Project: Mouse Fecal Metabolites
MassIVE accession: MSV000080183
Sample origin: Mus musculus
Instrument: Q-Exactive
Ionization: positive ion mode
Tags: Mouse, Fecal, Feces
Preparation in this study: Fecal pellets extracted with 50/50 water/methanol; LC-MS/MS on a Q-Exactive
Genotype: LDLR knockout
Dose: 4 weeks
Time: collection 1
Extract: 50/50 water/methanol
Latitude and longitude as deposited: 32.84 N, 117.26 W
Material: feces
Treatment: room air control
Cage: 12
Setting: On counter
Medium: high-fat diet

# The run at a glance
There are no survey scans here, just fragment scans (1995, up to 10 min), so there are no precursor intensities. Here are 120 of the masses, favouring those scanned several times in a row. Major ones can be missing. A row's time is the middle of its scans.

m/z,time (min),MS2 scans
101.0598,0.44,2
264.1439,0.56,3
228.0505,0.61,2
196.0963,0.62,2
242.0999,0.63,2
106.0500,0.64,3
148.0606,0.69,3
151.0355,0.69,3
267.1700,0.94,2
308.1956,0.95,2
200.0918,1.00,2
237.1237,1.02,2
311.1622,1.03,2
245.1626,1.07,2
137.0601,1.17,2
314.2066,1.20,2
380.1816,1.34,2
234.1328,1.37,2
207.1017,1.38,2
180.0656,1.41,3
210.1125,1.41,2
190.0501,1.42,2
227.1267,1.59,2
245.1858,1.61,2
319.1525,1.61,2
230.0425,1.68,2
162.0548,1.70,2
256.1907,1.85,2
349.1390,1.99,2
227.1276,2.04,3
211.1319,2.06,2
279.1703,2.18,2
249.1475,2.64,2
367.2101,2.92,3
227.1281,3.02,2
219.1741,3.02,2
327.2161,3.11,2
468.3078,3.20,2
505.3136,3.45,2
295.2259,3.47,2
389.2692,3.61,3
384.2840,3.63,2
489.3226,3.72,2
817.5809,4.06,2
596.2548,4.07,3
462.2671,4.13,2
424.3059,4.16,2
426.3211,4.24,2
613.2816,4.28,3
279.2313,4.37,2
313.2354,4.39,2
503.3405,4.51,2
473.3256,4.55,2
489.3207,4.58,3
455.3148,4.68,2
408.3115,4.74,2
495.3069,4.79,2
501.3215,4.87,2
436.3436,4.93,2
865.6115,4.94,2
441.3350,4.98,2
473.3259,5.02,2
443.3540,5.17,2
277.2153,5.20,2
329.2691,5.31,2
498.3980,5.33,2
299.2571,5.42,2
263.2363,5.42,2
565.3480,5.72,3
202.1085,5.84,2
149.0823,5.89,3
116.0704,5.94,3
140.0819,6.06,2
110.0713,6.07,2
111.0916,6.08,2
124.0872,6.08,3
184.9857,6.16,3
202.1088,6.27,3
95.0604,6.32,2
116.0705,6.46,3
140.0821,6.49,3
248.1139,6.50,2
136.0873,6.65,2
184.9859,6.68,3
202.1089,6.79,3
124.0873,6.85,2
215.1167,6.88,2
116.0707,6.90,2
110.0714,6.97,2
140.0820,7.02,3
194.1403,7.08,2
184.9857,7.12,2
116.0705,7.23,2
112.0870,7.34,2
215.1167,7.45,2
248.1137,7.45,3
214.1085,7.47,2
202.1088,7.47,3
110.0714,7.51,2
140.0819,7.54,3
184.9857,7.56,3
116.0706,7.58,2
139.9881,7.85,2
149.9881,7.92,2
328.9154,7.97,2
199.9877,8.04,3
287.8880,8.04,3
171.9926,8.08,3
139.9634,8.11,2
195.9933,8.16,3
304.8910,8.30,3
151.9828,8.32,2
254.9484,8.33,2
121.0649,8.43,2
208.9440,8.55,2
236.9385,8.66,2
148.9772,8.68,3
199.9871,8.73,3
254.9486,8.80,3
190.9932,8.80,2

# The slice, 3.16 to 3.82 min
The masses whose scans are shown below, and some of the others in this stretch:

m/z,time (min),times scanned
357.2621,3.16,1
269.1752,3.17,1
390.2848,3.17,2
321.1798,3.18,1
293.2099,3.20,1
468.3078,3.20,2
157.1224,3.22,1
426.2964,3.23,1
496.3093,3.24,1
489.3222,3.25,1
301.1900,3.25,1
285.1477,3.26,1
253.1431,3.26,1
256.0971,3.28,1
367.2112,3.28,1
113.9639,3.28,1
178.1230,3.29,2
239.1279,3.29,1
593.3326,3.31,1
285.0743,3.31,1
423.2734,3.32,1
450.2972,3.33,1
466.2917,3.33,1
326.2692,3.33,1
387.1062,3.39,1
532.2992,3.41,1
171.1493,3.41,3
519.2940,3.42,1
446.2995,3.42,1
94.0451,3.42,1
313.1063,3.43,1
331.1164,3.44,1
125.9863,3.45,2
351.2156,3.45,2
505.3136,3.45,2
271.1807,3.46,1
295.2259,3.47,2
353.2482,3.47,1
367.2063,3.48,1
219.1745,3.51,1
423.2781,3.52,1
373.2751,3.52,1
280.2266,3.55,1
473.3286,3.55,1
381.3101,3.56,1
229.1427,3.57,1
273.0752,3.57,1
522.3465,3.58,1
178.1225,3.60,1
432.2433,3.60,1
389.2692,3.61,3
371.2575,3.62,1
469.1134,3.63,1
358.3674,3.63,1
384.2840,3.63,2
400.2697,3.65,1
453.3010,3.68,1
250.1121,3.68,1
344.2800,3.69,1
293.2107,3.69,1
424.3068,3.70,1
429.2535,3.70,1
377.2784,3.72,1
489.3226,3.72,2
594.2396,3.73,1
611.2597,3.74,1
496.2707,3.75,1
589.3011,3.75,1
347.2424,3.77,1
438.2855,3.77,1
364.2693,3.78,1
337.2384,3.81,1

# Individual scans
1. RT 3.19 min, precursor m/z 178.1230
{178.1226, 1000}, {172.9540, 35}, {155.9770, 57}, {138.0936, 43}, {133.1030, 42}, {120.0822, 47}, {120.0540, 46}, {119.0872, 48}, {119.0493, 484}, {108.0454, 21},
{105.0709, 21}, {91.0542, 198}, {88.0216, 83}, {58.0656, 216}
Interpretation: The ion is C11H16NO+. Estimated probability 1.00.
Peaks: 58.0656 C3H8N+; 91.0542 C7H7+ loss of C4H9NO; 105.0709 C8H9+ loss of C3H7NO; 108.0454 C6H6NO+ loss of C5H10; 119.0493 C8H7O+ loss of C3H9N; 120.0822 C8H10N+ loss of C3H6O; 178.1226 precursor
Chance of each structure for C11H16NO [M]+: (3-formylphenyl)methyl-trimethylazanium, C[N+](C)(C)Cc1cccc(C=O)c1, p=0.27; (2-formylphenyl)methyl-trimethylazanium, C[N+](C)(C)Cc1ccccc1C=O, p=0.27; trimethyl(phenacyl)azanium, C[N+](C)(C)CC(=O)c1ccccc1, p=0.16; (4-formylphenyl)methyl-trimethylazanium, C[N+](C)(C)Cc1ccc(C=O)cc1, p=0.04; none of these, p=0.26

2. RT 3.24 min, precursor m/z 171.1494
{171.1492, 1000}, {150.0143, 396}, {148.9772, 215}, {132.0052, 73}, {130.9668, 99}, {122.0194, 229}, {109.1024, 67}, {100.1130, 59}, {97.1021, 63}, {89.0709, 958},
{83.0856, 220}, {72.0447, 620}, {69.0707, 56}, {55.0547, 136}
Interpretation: Tentatively 3-Cyclohexyl-1,1-dimethylurea, CN(C)C(=O)NC1CCCCC1 (C9H18N2O, [M+H]+). Estimated probability 0.62.
Peaks: 55.0547 C4H7+; 69.0707 C5H9+; 72.0447 C3H6NO+ loss of C6H13N; 83.0856 C6H11+ loss of C3H8N2O; 89.0709 C3H9N2O+ loss of C6H10; 97.1021 C7H13+ loss of C2H6N2O; 100.1130 C6H14N+ loss of C3H5NO; 109.1024 C8H13+ loss of CH6N2O; 171.1492 precursor
Chance of each structure for C9H18N2O [M+H]+: 3-Cyclohexyl-1,1-dimethylurea, CN(C)C(=O)NC1CCCCC1, p=0.62; none of these, p=0.38

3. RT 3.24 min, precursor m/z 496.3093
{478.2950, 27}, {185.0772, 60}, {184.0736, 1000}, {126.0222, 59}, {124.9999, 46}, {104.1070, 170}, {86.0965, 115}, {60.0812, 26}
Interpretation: Low-mass fragments fit 104.1070 C5H14NO+, 86.0965 C5H12N+. Possible markers: 104.1070 (choline).

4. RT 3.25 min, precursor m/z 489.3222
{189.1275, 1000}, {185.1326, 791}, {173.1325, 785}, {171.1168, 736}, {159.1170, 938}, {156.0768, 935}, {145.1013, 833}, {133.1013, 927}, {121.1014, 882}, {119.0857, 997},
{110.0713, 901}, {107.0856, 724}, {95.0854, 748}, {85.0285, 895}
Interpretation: Low-mass fragments fit 173.1325 C13H17+, 171.1168 C13H15+, 159.1170 C12H15+, 145.1013 C11H13+, 133.1013 C10H13+, 121.1014 C9H13+, 119.0857 C9H11+, 107.0856 C8H11+, 95.0854 C7H11+, 85.0285 C4H5O2+.

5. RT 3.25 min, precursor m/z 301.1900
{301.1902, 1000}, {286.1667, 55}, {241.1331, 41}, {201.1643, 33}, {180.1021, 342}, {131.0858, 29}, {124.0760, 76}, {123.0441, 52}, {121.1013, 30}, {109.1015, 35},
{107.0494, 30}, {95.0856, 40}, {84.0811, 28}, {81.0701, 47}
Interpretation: Low-mass fragments fit 131.0858 C10H11+, 121.1013 C9H13+, 109.1015 C8H13+, 95.0856 C7H11+, 84.0811 C5H10N+, 81.0701 C6H9+. Tentative formulas, best first: C18H25N2O2+ 0.47.

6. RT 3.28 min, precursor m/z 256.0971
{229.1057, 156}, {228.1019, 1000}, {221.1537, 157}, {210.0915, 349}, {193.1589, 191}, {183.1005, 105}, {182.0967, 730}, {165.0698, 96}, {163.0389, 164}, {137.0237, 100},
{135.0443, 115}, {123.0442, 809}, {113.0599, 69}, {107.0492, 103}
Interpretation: C15H14NO3+; most likely C15H13NO3 as [M+H]+. No structure assigned. Estimated probability 0.85.
Peaks: 107.0492 C7H7O+; 113.0599 C6H9O2+; 123.0442 C7H7O2+; 135.0443 C8H7O2+; 137.0237 C7H5O3+; 163.0389 C9H7O3+ loss of C6H7N; 165.0698 C13H9+ loss of C2H5NO3; 182.0967 C13H12N+ loss of C2H2O3; 210.0915 C14H12NO+ loss of CH2O2; 228.1019 C14H14NO2+ loss of CO

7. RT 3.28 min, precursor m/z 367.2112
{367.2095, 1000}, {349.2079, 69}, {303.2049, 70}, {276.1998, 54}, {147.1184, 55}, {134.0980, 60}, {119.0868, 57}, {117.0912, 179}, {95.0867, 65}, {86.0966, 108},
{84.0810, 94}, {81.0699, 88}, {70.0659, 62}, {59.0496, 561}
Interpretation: Low-mass fragments fit 119.0868 C9H11+, 95.0867 C7H11+, 86.0966 C5H12N+, 84.0810 C5H10N+, 81.0699 C6H9+, 70.0659 C4H8N+, 59.0496 C3H7O+. Possible markers: 86.0966 (leucine or isoleucine immonium), 84.0810 (lysine or pipecolate immonium).

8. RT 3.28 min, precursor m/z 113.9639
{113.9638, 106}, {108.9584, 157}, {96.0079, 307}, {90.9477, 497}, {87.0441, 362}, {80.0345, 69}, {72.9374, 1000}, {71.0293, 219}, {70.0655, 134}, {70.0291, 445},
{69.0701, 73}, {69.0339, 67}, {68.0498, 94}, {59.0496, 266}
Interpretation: Reads as iron adduct ion (FeC2H4NO+). Estimated probability 0.97.

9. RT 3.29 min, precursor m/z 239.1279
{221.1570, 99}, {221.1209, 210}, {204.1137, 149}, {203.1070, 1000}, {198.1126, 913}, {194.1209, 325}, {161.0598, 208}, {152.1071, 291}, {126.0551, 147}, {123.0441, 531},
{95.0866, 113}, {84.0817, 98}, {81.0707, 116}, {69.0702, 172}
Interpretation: Best ion formula, uncertain: C13H19O4+. Possibly formed in the source. Estimated probability 0.70.
Peaks: 69.0702 C5H9+; 81.0707 C6H9+; 95.0866 C7H11+; 123.0441 C7H7O2+; 161.0598 C10H9O2+; 203.1070 C13H15O2+ loss of 2 H2O

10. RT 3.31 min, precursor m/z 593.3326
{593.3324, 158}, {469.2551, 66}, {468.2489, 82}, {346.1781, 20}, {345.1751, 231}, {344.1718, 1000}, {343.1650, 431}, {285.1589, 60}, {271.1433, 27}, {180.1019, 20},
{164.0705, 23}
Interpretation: C33H45N4O6+; most likely C33H44N4O6 as [M+H]+. No structure assigned. Estimated probability 0.74.
Peaks: 285.1589 C17H21N2O2+; 343.1650 C19H23N2O4+; 468.2489 C26H34N3O5+; 469.2551 C28H37O6+; 593.3324 precursor
Chance of each structure for C33H44N4O6 [M+H]+: CCC1=C(C)C(Cc2[nH]c(C=C3N=C(CC4NC(=O)C(C)C4CC)C(C)=C3CCC(=O)O)c(CCC(=O)O)c2C)NC1=O (in silico), p=0.16; none of these, p=0.84

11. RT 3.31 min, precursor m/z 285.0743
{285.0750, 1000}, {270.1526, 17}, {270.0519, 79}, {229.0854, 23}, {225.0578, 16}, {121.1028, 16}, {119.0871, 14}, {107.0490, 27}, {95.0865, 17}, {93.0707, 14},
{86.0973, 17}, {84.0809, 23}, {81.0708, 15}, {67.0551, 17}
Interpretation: Low-mass fragments fit 95.0865 C7H11+, 93.0707 C7H9+, 86.0973 C5H12N+, 84.0809 C5H10N+, 81.0708 C6H9+, 67.0551 C5H7+. Possible markers: 86.0973 (leucine or isoleucine immonium), 84.0809 (lysine or pipecolate immonium).

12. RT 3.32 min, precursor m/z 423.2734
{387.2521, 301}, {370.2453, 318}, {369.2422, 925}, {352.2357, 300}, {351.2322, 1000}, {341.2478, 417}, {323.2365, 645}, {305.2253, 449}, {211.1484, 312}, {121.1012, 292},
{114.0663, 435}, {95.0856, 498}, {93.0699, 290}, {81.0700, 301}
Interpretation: Precursor loses 2 H2O to 387.2521, 3 H2O to 369.2422. Low-mass fragments fit 121.1012 C9H13+, 95.0856 C7H11+, 93.0699 C7H9+, 81.0700 C6H9+.

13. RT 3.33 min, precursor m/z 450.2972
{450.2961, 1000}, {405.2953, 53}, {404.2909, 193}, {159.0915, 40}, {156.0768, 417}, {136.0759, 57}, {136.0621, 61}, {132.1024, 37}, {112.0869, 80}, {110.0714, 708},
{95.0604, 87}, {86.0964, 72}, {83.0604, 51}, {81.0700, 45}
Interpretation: C24H40N3O5+; most likely C24H39N3O5 as [M+H]+. No structure assigned. Estimated probability 0.72. Class: Carboxylic acids and derivatives. This scan alone may not settle the call.
Peaks: 81.0700 C6H9+; 83.0604 C4H7N2+; 86.0964 C5H12N+; 95.0604 C5H7N2+; 110.0714 C5H8N3+; 112.0869 C5H10N3+; 132.1024 C6H14NO2+; 136.0759 C8H10NO+; 156.0768 C6H10N3O2+; 159.0915 C10H11N2+; 404.2909 C23H38N3O3+ loss of CH2O2; 450.2961 precursor

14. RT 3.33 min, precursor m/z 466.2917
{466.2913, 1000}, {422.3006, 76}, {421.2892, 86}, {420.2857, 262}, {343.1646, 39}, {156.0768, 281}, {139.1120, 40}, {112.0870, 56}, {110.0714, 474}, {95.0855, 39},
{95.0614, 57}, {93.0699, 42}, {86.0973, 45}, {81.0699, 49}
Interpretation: Best ion formula, uncertain: C24H40N3O6+. Estimated probability 0.64.
Peaks: 81.0699 C6H9+; 86.0973 C5H12N+; 93.0699 C7H9+; 95.0614 C5H7N2+; 95.0855 C7H11+; 110.0714 C5H8N3+; 112.0870 C5H10N3+; 139.1120 C9H15O+; 156.0768 C6H10N3O2+; 420.2857 C23H38N3O4+ loss of CH2O2; 422.3006 C23H40N3O4+ loss of CO2; 466.2913 precursor

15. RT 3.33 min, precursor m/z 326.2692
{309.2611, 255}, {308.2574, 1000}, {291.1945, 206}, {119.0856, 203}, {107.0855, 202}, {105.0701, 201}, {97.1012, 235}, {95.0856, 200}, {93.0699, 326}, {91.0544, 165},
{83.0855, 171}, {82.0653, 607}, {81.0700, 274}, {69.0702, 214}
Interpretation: A weak lead: SPB 19:3;O3, C19H35NO3, [M+H]+. Estimated probability 0.73.
Peaks: 69.0702 C5H9+; 81.0700 C6H9+; 82.0653 C5H8N+; 83.0855 C6H11+; 91.0544 C7H7+; 93.0699 C7H9+; 95.0856 C7H11+; 97.1012 C7H13+; 105.0701 C8H9+; 107.0855 C8H11+; 119.0856 C9H11+; 308.2574 C19H34NO2+ loss of H2O

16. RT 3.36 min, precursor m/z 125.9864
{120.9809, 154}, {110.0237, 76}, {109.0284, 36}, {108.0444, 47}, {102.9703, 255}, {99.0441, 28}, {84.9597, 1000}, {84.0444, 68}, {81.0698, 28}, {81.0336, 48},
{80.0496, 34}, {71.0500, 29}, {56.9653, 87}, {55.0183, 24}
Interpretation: Reads as calcium adduct ion (CaC3H4NO2+). Estimated probability 0.65.

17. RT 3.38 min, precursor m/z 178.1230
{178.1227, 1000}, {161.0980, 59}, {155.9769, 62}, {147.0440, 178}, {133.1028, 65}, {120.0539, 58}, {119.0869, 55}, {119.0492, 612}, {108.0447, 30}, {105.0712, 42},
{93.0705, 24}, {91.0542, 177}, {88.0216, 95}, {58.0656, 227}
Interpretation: The ion is C11H16NO+. Estimated probability 1.00.
Peaks: 58.0656 C3H8N+; 91.0542 C7H7+ loss of C4H9NO; 105.0712 C8H9+ loss of C3H7NO; 108.0447 C6H6NO+ loss of C5H10; 119.0492 C8H7O+ loss of C3H9N; 119.0869 C9H11+ loss of C2H5NO; 178.1227 precursor
Chance of each structure for C11H16NO [M]+: (2-formylphenyl)methyl-trimethylazanium, C[N+](C)(C)Cc1ccccc1C=O, p=0.16; trimethyl(phenacyl)azanium, C[N+](C)(C)CC(=O)c1ccccc1, p=0.09; (3-formylphenyl)methyl-trimethylazanium, C[N+](C)(C)Cc1cccc(C=O)c1, p=0.06; none of these, p=0.69

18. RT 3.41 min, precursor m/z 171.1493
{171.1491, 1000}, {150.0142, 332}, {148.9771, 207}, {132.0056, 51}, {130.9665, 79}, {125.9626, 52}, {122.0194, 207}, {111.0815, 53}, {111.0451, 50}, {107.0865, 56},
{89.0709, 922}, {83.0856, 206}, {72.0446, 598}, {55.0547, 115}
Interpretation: Tentatively 3-Cyclohexyl-1,1-dimethylurea, CN(C)C(=O)NC1CCCCC1 (C9H18N2O, [M+H]+). Estimated probability 0.62.
Peaks: 55.0547 C4H7+; 72.0446 C3H6NO+ loss of C6H13N; 83.0856 C6H11+ loss of C3H8N2O; 89.0709 C3H9N2O+ loss of C6H10; 107.0865 C8H11+; 111.0815 C7H11O+ loss of C2H8N2; 171.1491 precursor
Chance of each structure for C9H18N2O [M+H]+: 3-Cyclohexyl-1,1-dimethylurea, CN(C)C(=O)NC1CCCCC1, p=0.62; none of these, p=0.38

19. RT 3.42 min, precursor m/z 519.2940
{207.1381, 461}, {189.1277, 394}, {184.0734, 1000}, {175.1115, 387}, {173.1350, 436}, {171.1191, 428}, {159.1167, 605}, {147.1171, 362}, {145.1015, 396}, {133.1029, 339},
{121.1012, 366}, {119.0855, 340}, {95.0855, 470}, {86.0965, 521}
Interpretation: Low-mass fragments fit 159.1167 C12H15+, 147.1171 C11H15+, 145.1015 C11H13+, 121.1012 C9H13+, 119.0855 C9H11+, 95.0855 C7H11+, 86.0965 C5H12N+.

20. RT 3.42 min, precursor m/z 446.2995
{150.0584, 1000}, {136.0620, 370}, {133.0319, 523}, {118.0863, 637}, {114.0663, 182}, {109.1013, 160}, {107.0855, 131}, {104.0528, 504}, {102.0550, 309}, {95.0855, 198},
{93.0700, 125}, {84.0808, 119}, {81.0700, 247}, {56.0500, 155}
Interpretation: Low-mass fragments fit 118.0863 C5H12NO2+, 109.1013 C8H13+, 107.0855 C8H11+, 102.0550 C4H8NO2+, 95.0855 C7H11+, 93.0700 C7H9+, 84.0808 C5H10N+, 81.0700 C6H9+, 56.0500 C3H6N+.

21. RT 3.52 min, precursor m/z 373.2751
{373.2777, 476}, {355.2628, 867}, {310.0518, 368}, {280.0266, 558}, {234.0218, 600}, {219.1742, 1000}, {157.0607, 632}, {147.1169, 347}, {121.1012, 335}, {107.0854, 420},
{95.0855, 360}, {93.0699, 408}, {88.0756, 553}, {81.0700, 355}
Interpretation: Precursor loses H2O to 355.2628. Low-mass fragments fit 147.1169 C11H15+, 121.1012 C9H13+, 107.0854 C8H11+, 95.0855 C7H11+, 93.0699 C7H9+, 88.0756 C4H10NO+, 81.0700 C6H9+.

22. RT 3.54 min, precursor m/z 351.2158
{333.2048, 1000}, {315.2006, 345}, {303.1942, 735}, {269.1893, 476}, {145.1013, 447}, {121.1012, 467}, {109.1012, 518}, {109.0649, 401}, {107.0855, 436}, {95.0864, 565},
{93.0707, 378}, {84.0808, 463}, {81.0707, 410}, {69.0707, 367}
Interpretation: Precursor loses H2O to 333.2048. Low-mass fragments fit 145.1013 C11H13+, 121.1012 C9H13+, 109.1012 C8H13+, 107.0855 C8H11+, 95.0864 C7H11+, 93.0707 C7H9+, 84.0808 C5H10N+, 81.0707 C6H9+, 69.0707 C5H9+. Possible markers: 84.0808 (lysine or pipecolate immonium).

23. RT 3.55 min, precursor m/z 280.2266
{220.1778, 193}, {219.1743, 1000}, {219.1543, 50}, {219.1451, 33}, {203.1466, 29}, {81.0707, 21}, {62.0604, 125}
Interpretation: C17H30NO2+; most likely C17H29NO2 as [M+H]+. No structure assigned. Estimated probability 0.96. Class: Benzene and substituted derivatives.
Peaks: 62.0604 C2H8NO+; 219.1743 C15H23O+ loss of C2H7NO
Chance of each structure for C17H29NO2 [M+H]+: 2,6-ditert-butyl-4-[(2-hydroxyethylamino)methyl]phenol, CC(C)(C)c1cc(CNCCO)cc(C(C)(C)C)c1O, p=0.35; none of these, p=0.65

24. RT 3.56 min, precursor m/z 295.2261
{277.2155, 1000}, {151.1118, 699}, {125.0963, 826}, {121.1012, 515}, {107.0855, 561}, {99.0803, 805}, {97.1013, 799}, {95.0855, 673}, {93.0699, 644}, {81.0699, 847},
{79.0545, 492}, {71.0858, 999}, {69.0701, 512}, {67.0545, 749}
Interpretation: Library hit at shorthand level: FA 18:3;O | C18H30O3 | [M+H]+. The places of the oxygens and of any double bond are not determined.
Peaks: 67.0545 C5H7+; 69.0701 C5H9+; 71.0858 C5H11+; 79.0545 C6H7+; 81.0699 C6H9+; 93.0699 C7H9+; 95.0855 C7H11+; 97.1013 C7H13+; 99.0803 C6H11O+; 107.0855 C8H11+; 121.1012 C9H13+; 125.0963 C8H13O+; 151.1118 C10H15O+; 277.2155 C18H29O2+ loss of H2O

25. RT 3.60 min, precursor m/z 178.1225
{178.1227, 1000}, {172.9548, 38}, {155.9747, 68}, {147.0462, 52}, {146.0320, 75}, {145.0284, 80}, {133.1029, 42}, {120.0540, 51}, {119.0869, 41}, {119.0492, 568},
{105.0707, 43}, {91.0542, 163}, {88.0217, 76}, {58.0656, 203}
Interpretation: The ion is C11H16NO+. Estimated probability 1.00.
Peaks: 58.0656 C3H8N+; 91.0542 C7H7+ loss of C4H9NO; 105.0707 C8H9+ loss of C3H7NO; 119.0492 C8H7O+ loss of C3H9N; 119.0869 C9H11+ loss of C2H5NO; 178.1227 precursor
Chance of each structure for C11H16NO [M]+: (2-formylphenyl)methyl-trimethylazanium, C[N+](C)(C)Cc1ccccc1C=O, p=0.16; trimethyl(phenacyl)azanium, C[N+](C)(C)CC(=O)c1ccccc1, p=0.09; (3-formylphenyl)methyl-trimethylazanium, C[N+](C)(C)Cc1cccc(C=O)c1, p=0.06; none of these, p=0.69

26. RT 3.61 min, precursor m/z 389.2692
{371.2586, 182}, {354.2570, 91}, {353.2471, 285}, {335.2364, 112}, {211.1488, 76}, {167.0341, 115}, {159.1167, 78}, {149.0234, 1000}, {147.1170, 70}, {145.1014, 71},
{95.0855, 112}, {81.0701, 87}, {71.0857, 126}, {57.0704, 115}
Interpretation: The ion is C24H37O4+. Estimated probability 1.00.
Peaks: 57.0704 C4H9+; 71.0857 C5H11+; 81.0701 C6H9+; 95.0855 C7H11+; 145.1014 C11H13+; 147.1170 C11H15+; 149.0234 C8H5O3+; 159.1167 C12H15+; 167.0341 C8H7O4+; 211.1488 C16H19+; 335.2364 C24H31O+ loss of 3 H2O; 353.2471 C24H33O2+ loss of 2 H2O; 371.2586 C24H35O3+ loss of H2O

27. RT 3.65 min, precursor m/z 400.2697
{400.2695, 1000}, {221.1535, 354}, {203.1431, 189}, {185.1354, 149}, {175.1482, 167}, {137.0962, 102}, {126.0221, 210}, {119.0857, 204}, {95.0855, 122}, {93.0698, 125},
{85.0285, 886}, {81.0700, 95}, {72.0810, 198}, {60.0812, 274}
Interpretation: Fragments are those of a acylcarnitine. Mass fits CAR 14:2;O2, C21H37NO6, as [M+H]+. Only the carbons, unsaturation and extra oxygens of the chain are known.
Peaks: 60.0812 C3H10N+; 72.0810 C4H10N+; 81.0700 C6H9+; 85.0285 C4H5O2+; 93.0698 C7H9+; 95.0855 C7H11+; 119.0857 C9H11+; 137.0962 C9H13O+; 175.1482 C13H19+; 203.1431 C14H19O+; 221.1535 C14H21O2+; 400.2695 precursor

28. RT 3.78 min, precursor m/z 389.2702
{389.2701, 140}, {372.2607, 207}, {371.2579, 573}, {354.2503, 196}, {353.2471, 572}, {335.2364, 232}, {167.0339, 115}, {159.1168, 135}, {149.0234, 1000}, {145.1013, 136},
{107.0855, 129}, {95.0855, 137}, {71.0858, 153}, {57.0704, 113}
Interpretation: The ion is C24H37O4+. Estimated probability 1.00. Class: Steroids and steroid derivatives.
Peaks: 57.0704 C4H9+; 71.0858 C5H11+; 95.0855 C7H11+; 107.0855 C8H11+; 145.1013 C11H13+; 149.0234 C8H5O3+; 159.1168 C12H15+; 167.0339 C8H7O4+; 335.2364 C24H31O+ loss of 3 H2O; 353.2471 C24H33O2+ loss of 2 H2O; 371.2579 C24H35O3+ loss of H2O; 389.2701 precursor

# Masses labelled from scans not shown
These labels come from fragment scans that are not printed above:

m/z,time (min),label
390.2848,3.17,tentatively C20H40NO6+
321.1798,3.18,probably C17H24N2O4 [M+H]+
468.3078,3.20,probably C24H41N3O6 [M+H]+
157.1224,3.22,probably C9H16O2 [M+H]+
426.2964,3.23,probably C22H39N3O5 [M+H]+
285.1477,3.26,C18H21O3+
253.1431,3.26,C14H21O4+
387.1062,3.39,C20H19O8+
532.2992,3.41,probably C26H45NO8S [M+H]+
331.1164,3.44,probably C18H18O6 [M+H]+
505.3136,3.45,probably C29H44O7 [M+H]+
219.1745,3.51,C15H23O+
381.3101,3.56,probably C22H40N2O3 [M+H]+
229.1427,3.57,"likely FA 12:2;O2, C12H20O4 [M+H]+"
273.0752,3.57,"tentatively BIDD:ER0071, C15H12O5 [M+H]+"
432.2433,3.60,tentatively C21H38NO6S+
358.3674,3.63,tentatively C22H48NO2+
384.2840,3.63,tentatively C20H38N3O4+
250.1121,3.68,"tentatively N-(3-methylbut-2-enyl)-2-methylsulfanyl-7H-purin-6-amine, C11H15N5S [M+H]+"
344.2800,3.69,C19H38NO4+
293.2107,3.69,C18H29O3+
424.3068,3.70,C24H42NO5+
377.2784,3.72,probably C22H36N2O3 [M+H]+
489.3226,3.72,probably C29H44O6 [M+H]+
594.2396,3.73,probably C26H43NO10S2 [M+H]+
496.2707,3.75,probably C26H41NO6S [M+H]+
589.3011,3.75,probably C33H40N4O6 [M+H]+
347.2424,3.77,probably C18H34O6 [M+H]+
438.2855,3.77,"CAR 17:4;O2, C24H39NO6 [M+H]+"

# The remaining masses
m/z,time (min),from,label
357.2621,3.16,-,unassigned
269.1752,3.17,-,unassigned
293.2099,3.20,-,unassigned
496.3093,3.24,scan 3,unassigned
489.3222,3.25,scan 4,unassigned
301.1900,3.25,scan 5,unassigned
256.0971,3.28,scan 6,probably C15H13NO3 [M+H]+
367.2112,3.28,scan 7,unassigned
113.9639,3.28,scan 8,probably an iron adduct ion
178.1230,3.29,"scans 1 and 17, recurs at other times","C11H16NO+ (perhaps background, or a peak's tail)"
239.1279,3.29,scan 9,tentatively C13H19O4+
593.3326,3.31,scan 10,probably C33H44N4O6 [M+H]+
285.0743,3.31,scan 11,unassigned
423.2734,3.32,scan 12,unassigned
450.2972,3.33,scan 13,probably C24H39N3O5 [M+H]+
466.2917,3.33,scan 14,tentatively C24H40N3O6+
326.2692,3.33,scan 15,"tentatively SPB 19:3;O3, C19H35NO3 [M+H]+"
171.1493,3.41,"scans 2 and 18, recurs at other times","tentatively 3-Cyclohexyl-1,1-dimethylurea, C9H18N2O [M+H]+ (perhaps background, or a peak's tail)"
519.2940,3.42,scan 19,unassigned
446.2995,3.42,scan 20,unassigned
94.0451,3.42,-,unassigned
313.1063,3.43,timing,probably [M+H-H2O]+ of the molecule that gives 331.1164 (C18H18O6)
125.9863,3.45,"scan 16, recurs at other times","probably a calcium adduct ion (perhaps background, or a peak's tail)"
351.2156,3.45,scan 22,unassigned
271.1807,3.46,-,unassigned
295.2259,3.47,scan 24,"putatively FA 18:3;O, C18H30O3 [M+H]+"
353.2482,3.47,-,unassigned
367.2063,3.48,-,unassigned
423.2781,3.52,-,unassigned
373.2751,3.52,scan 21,unassigned
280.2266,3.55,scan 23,probably C17H29NO2 [M+H]+
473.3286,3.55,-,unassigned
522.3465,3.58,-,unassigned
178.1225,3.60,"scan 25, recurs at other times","C11H16NO+ (perhaps background, or a peak's tail)"
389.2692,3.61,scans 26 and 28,C24H37O4+
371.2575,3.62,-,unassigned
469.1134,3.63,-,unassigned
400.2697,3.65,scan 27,"CAR 14:2;O2, C21H37NO6 [M+H]+"
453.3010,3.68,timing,probably [M+H-2H2O]+ of the molecule that gives 489.3226 (C29H44O6)
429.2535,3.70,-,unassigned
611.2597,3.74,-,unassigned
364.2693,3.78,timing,probably [M+NH4]+ of the molecule that gives 347.2424 (C18H34O6)
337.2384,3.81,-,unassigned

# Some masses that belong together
- At 3.44 min, 2 masses probably come from one molecule, C18H18O6: 331.1164 [M+H]+ and 313.1063 [M+H-H2O]+.
- At 3.72 min, 2 masses probably come from one molecule, C29H44O6: 489.3226 [M+H]+ and 453.3010 [M+H-2H2O]+.
- At 3.77 min, 2 masses probably come from one molecule, C18H34O6: 347.2424 [M+H]+ and 364.2693 [M+NH4]+.